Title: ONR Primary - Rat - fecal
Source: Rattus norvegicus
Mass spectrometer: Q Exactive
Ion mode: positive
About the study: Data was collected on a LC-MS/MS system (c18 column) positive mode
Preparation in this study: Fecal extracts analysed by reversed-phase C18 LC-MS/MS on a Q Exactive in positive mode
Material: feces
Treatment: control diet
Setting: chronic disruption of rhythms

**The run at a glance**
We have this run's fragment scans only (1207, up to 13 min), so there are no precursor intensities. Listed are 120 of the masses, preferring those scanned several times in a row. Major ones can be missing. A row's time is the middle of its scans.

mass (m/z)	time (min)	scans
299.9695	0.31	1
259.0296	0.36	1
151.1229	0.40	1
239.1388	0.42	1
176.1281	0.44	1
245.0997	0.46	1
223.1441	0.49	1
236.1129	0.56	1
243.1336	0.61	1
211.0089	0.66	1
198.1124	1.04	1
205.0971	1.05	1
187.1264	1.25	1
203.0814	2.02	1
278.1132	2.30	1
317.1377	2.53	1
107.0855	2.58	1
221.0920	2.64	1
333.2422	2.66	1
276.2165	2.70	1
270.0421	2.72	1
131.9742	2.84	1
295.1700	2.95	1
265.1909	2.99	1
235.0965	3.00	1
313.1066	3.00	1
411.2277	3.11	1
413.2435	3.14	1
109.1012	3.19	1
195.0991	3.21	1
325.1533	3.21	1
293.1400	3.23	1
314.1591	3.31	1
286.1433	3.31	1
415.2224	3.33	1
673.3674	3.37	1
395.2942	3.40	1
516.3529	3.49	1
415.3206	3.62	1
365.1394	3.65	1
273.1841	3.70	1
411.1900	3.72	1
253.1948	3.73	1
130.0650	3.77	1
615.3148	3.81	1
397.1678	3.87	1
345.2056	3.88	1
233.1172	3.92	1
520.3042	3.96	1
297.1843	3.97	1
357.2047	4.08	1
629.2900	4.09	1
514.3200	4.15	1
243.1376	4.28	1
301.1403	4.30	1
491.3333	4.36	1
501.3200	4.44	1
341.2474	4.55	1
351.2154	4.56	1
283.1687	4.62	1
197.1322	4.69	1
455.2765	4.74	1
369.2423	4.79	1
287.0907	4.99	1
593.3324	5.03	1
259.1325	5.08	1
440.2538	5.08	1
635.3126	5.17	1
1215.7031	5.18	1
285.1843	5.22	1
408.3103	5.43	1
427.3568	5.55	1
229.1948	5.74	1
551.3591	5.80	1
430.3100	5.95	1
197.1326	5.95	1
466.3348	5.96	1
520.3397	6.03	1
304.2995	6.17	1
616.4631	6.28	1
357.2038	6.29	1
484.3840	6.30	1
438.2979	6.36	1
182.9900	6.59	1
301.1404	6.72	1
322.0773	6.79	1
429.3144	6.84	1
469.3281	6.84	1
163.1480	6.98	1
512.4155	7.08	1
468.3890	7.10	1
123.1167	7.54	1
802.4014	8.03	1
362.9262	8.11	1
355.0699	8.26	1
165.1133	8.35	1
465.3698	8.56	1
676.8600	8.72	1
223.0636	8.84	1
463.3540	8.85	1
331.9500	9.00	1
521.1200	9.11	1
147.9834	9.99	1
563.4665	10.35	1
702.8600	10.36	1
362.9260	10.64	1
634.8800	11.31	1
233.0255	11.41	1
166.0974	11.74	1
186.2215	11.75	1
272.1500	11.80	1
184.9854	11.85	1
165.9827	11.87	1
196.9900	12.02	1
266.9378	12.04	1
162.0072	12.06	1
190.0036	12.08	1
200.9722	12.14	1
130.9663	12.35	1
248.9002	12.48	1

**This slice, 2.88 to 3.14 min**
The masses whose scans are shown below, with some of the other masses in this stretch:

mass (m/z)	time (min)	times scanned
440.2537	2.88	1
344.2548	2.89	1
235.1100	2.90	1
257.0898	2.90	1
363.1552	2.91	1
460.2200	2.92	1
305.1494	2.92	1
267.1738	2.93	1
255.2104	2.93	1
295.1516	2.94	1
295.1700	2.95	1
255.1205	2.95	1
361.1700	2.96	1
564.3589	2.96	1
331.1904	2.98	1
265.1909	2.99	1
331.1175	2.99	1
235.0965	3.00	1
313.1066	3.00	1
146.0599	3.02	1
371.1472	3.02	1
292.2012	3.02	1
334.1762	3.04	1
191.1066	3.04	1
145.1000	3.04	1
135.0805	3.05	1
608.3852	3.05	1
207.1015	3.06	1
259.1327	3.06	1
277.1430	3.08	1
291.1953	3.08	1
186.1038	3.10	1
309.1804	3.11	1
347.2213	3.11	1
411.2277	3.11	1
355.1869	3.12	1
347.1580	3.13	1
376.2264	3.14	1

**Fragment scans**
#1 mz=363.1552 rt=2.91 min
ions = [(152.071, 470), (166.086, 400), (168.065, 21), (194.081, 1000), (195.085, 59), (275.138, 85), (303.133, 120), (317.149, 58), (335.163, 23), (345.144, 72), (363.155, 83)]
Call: Ion formula probably C18H23N2O6+. (p = 0.50).
Peak assignments: 152.071 C8H10NO2+; 166.086 C9H12NO2+; 194.081 C10H12NO3+; 275.138 C15H19N2O3+; 317.149 C17H21N2O4+; 345.144 C18H21N2O5+; 363.155 C18H23N2O6+ (precursor)

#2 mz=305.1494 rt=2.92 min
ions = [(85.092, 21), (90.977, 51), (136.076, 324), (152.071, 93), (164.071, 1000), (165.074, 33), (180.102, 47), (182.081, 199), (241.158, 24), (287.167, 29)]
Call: Ion formula C16H21N2O4+; adduct and structure open. (p = 1.00). Class: Pyridines and derivatives.
Peak assignments: 136.076 C8H10NO+; 152.071 C8H10NO2+; 164.071 C9H10NO2+; 180.102 C10H14NO2+; 182.081 C9H12NO3+

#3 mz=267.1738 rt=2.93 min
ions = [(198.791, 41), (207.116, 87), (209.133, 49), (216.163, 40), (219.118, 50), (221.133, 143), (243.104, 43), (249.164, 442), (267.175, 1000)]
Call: Ion formula C19H23O+; adduct and structure open. (p = 0.99).
Peak assignments: 207.116 C16H15+; 209.133 C16H17+; 219.118 C17H15+; 221.133 C17H17+; 249.164 C19H21+; 267.175 C19H23O+ (precursor)

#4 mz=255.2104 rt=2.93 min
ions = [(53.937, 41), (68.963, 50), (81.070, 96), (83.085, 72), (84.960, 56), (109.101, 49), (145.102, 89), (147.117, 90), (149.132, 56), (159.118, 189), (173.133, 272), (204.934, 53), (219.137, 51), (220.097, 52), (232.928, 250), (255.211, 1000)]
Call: Ion formula C19H27+; adduct and structure open. (p = 1.00).
Chance of each structure for C19H30O2 [M+H-2H2O]+: CC12C=CCC1C1C(O)CC3CC(O)CCC3(C)C1CC2, p=0.07; CC12C=CC3C(CCC4CC(O)CCC43C)C1CCC2O, p=0.05; Cetadiol, CC12CCC3C(CC=C4CC(O)CCC43C)C1CC(O)C2, p=0.03; something else, p=0.85
Peak assignments: 81.070 C6H9+; 83.085 C6H11+; 109.101 C8H13+; 145.102 C11H13+; 147.117 C11H15+; 149.132 C11H17+; 159.118 C12H15+; 173.133 C13H17+; 255.211 C19H27+ (precursor)

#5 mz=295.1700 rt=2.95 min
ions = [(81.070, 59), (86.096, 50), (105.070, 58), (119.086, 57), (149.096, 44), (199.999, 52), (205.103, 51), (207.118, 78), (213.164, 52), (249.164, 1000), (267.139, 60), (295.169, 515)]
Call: Ion formula C20H23O2+; adduct and structure open. (p = 1.00).
Peak assignments: 81.070 C6H9+; 105.070 C8H9+; 119.086 C9H11+; 149.096 C10H13O+; 207.118 C16H15+; 213.164 C16H21+; 249.164 C19H21+; 267.139 C18H19O2+; 295.169 C20H23O2+ (precursor)

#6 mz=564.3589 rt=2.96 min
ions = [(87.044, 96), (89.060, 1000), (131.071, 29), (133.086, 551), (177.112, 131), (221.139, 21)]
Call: dodecaethylene glycol, C24H50O13, [M+NH4]+, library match (level 2). SMILES OCCOCCOCCOCCOCCOCCOCCOCCOCCOCCOCCOCCO. (Organic oxygen compounds > Organooxygen compounds).
Peak assignments: 87.044 C4H7O2+; 89.060 C4H9O2+ (piece *CCOCCO); 131.071 C6H11O3+; 133.086 C6H13O3+ (piece *CCOCCOCCO); 177.112 C8H17O4+ (piece *CCOCCOCCOCCO); 221.139 C10H21O5+ (piece *CCOCCOCCOCCOCCO)

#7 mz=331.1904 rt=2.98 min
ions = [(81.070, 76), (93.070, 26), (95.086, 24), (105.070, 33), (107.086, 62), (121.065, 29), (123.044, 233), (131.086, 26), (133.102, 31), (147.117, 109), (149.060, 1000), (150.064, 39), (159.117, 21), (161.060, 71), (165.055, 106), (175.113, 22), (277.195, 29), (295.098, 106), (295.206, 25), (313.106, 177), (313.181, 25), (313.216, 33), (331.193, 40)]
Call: Ion formula C20H27O4+; adduct and structure open. (p = 0.99).
Chance of each structure for C20H26O4 [M+H]+: CC(=O)Oc1cc(O)cc2c1C1CCC3(C)C(O)CCC3C1CC2, p=0.09; CC(=O)Oc1cc2c(cc1O)CCC1C2CCC2(C)C(O)CCC12, p=0.07; CC(=O)Oc1ccc2c(c1O)CCC1C2CCC2(C)C(O)CCC12, p=0.05; something else, p=0.79
Peak assignments: 81.070 C6H9+; 107.086 C8H11+; 123.044 C7H7O2+; 147.117 C11H15+; 149.060 C9H9O2+; 161.060 C10H9O2+; 165.055 C9H9O3+; 331.193 C20H27O4+ (precursor)

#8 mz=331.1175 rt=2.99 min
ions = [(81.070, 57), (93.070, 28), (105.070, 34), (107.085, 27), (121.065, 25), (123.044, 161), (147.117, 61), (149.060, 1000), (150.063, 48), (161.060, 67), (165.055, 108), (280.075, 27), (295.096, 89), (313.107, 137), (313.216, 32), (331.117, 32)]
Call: Likely formula C18H18O6 ([M+H]+, ion C18H19O6+). (p = 0.98). Class: Furanoid lignans.
Chance of each structure for C18H18O6 [M+H]+: 3,4-bis[(3,4-dihydroxyphenyl)methyl]oxolan-2-one, O=C1OCC(Cc2ccc(O)c(O)c2)C1Cc1ccc(O)c(O)c1, p=0.13; O=C1OCC(Cc2cc(O)cc(O)c2)C1Cc1cc(O)cc(O)c1 (in silico), p=0.06; something else, p=0.81
Peak assignments: 81.070 C6H9+; 123.044 C7H7O2+; 147.117 C11H15+; 149.060 C9H9O2+; 161.060 C10H9O2+; 165.055 C9H9O3+; 295.096 C18H15O4+; 313.107 C18H17O5+; 331.117 C18H19O6+ (precursor)

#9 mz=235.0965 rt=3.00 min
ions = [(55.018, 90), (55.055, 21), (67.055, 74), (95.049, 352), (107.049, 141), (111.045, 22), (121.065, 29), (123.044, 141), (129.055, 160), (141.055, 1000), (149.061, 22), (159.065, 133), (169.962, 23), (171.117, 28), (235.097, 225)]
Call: Ion formula C13H15O4+; adduct and structure open. (p = 1.00).
Peak assignments: 55.018 C3H3O+; 67.055 C5H7+; 95.049 C6H7O+; 107.049 C7H7O+; 123.044 C7H7O2+; 129.055 C6H9O3+; 141.055 C7H9O3+; 159.065 C7H11O4+; 235.097 C13H15O4+ (precursor)

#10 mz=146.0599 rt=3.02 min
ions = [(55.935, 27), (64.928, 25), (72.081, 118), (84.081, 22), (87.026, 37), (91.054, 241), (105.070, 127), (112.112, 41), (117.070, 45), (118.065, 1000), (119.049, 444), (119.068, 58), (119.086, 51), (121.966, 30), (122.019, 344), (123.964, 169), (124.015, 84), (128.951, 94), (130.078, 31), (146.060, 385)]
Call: Ion formula C9H8NO+; adduct and structure open. (p = 1.00).
Peak assignments: 91.054 C7H7+; 118.065 C8H8N+; 119.049 C8H7O+; 146.060 C9H8NO+ (precursor)

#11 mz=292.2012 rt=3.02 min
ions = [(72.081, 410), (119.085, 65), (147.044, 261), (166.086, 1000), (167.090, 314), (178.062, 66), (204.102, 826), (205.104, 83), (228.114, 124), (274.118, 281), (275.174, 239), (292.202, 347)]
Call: Ion formula C16H26N3O2+; adduct and structure open. (p = 0.99).
Chance of each structure for C16H25N3O2 [M+H]+: NCCCCNCCCNC(=O)C=Cc1ccc(O)cc1 (in silico), p=0.13; p-Coumaroyl spermidine, NCCCNCCCCNC(=O)C=Cc1ccc(O)cc1, p=0.07; something else, p=0.80
Peak assignments: 72.081 C4H10N+; 119.085 C9H11+; 147.044 C9H7O2+; 166.086 C9H12NO2+; 178.062 C8H8N3O2+; 204.102 C12H14NO2+; 292.202 C16H26N3O2+ (precursor)

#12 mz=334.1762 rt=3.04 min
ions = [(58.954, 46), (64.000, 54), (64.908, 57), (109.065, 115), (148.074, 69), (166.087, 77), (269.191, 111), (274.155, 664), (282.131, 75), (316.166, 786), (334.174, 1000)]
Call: Likely formula C17H23N3O4 ([M+H]+, ion C17H24N3O4+). (p = 0.87).
Peak assignments: 109.065 C7H9O+; 166.087 C9H12NO2+; 274.155 C15H20N3O2+; 316.166 C17H22N3O3+; 334.174 C17H24N3O4+ (precursor)

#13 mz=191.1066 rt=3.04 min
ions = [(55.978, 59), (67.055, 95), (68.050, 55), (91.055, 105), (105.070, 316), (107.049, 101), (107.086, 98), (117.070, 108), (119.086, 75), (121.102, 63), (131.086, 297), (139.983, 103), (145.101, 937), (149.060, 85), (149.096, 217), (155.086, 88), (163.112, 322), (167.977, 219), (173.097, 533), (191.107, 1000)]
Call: Ion formula C12H15O2+; adduct and structure open. (p = 1.00).
Peak assignments: 67.055 C5H7+; 91.055 C7H7+; 105.070 C8H9+; 107.049 C7H7O+; 107.086 C8H11+; 117.070 C9H9+; 119.086 C9H11+; 121.102 C9H13+; 131.086 C10H11+; 145.101 C11H13+; 149.060 C9H9O2+; 149.096 C10H13O+; 155.086 C12H11+; 163.112 C11H15O+; 173.097 C12H13O+; 191.107 C12H15O2+ (precursor)

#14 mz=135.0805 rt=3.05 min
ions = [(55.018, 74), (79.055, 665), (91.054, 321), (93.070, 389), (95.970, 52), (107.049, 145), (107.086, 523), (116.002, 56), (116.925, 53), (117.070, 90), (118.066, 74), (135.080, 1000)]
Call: Ion formula C9H11O+; adduct and structure open. (p = 1.00).
Peak assignments: 55.018 C3H3O+; 79.055 C6H7+; 91.054 C7H7+; 93.070 C7H9+; 107.049 C7H7O+; 107.086 C8H11+; 117.070 C9H9+; 135.080 C9H11O+ (precursor)

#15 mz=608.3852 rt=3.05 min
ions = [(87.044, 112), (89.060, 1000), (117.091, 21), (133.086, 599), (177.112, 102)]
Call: Formula C26H54O14, ion [M+NH4]+. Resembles HO-PEG13-OH (OCCOCCOCCOCCOCCOCCOCCOCCOCCOCCOCCOCCOCCO) but not peak for peak; possibly an isomer.
Peak assignments: 87.044 C4H7O2+; 89.060 C4H9O2+; 117.091 C6H13O2+; 133.086 C6H13O3+; 177.112 C8H17O4+

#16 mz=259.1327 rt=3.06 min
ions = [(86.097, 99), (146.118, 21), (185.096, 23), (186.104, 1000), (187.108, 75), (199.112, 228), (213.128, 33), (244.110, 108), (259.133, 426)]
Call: Ion formula C16H19O3+; adduct and structure open. (p = 0.99).
Peak assignments: 186.104 C13H14O+•; 199.112 C14H15O+; 244.110 C15H16O3+•; 259.133 C16H19O3+ (precursor)

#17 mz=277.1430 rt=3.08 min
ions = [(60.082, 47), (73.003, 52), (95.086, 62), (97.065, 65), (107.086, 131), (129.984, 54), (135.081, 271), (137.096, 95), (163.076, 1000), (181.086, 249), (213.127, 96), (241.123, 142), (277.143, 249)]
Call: Ion formula C16H21O4+; adduct and structure open. (p = 1.00).
Chance of each structure for C16H20O4 [M+H]+: CC1=C(C)C(=O)C(CCC2(C)CCC(=O)O2)=C(C)C1=O, p=0.15; CC(=CCC1=C(C)C(=O)C(C)=C(C)C1=O)CCC(=O)O, p=0.09; something else, p=0.76
Peak assignments: 95.086 C7H11+; 97.065 C6H9O+; 107.086 C8H11+; 135.081 C9H11O+; 137.096 C9H13O+; 163.076 C10H11O2+; 181.086 C10H13O3+; 213.127 C15H17O+; 241.123 C16H17O2+; 277.143 C16H21O4+ (precursor)

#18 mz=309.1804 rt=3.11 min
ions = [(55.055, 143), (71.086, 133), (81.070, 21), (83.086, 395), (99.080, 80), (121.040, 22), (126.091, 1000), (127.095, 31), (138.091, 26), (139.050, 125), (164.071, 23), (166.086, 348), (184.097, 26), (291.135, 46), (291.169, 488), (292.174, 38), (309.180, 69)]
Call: Ion formula probably C16H25N2O4+. Another ion of the same compound would help confirm this. (p = 0.59).
Peak assignments: 55.055 C4H7+; 71.086 C5H11+; 83.086 C6H11+; 99.080 C6H11O+; 126.091 C7H12NO+; 139.050 C6H7N2O2+; 166.086 C9H12NO2+; 291.169 C16H23N2O3+; 309.180 C16H25N2O4+ (precursor)

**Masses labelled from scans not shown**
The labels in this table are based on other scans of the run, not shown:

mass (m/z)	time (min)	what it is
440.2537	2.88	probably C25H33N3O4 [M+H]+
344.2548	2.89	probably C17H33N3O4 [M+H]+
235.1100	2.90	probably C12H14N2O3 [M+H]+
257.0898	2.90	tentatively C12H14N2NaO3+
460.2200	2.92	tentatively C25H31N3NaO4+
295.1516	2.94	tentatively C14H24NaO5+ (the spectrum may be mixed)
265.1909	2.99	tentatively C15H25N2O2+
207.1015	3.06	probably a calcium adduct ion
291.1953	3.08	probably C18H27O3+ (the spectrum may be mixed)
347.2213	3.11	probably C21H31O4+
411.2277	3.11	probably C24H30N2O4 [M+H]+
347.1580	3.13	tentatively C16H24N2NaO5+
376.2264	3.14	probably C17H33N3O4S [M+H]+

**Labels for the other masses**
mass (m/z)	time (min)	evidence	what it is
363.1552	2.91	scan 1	tentatively C18H23N2O6+
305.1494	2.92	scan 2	C16H21N2O4+
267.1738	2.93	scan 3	C19H23O+
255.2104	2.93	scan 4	C19H27+
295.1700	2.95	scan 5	C20H23O2+
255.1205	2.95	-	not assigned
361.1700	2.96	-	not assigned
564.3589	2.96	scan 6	putatively dodecaethylene glycol, C24H50O13 [M+NH4]+, usually a lab contaminant
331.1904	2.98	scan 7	C20H27O4+
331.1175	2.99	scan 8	probably C18H18O6 [M+H]+
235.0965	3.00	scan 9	C13H15O4+
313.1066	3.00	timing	probably [M+H-H2O]+ of the molecule that gives 331.1175 (C18H18O6)
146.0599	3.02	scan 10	C9H8NO+
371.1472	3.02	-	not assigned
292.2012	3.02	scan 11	C16H26N3O2+
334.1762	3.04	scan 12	probably C17H23N3O4 [M+H]+
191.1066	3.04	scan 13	C12H15O2+
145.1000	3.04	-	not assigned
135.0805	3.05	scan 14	C9H11O+
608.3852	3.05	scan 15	tentatively HO-PEG13-OH or an isomer, C26H54O14 [M+NH4]+, usually a lab contaminant
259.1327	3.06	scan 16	C16H19O3+
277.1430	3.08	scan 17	C16H21O4+
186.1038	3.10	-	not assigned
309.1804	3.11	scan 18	tentatively C16H25N2O4+
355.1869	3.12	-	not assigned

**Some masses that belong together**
- At 2.99 min, 2 masses probably come from one molecule, C18H18O6: 331.1175 [M+H]+ and 313.1066 [M+H-H2O]+.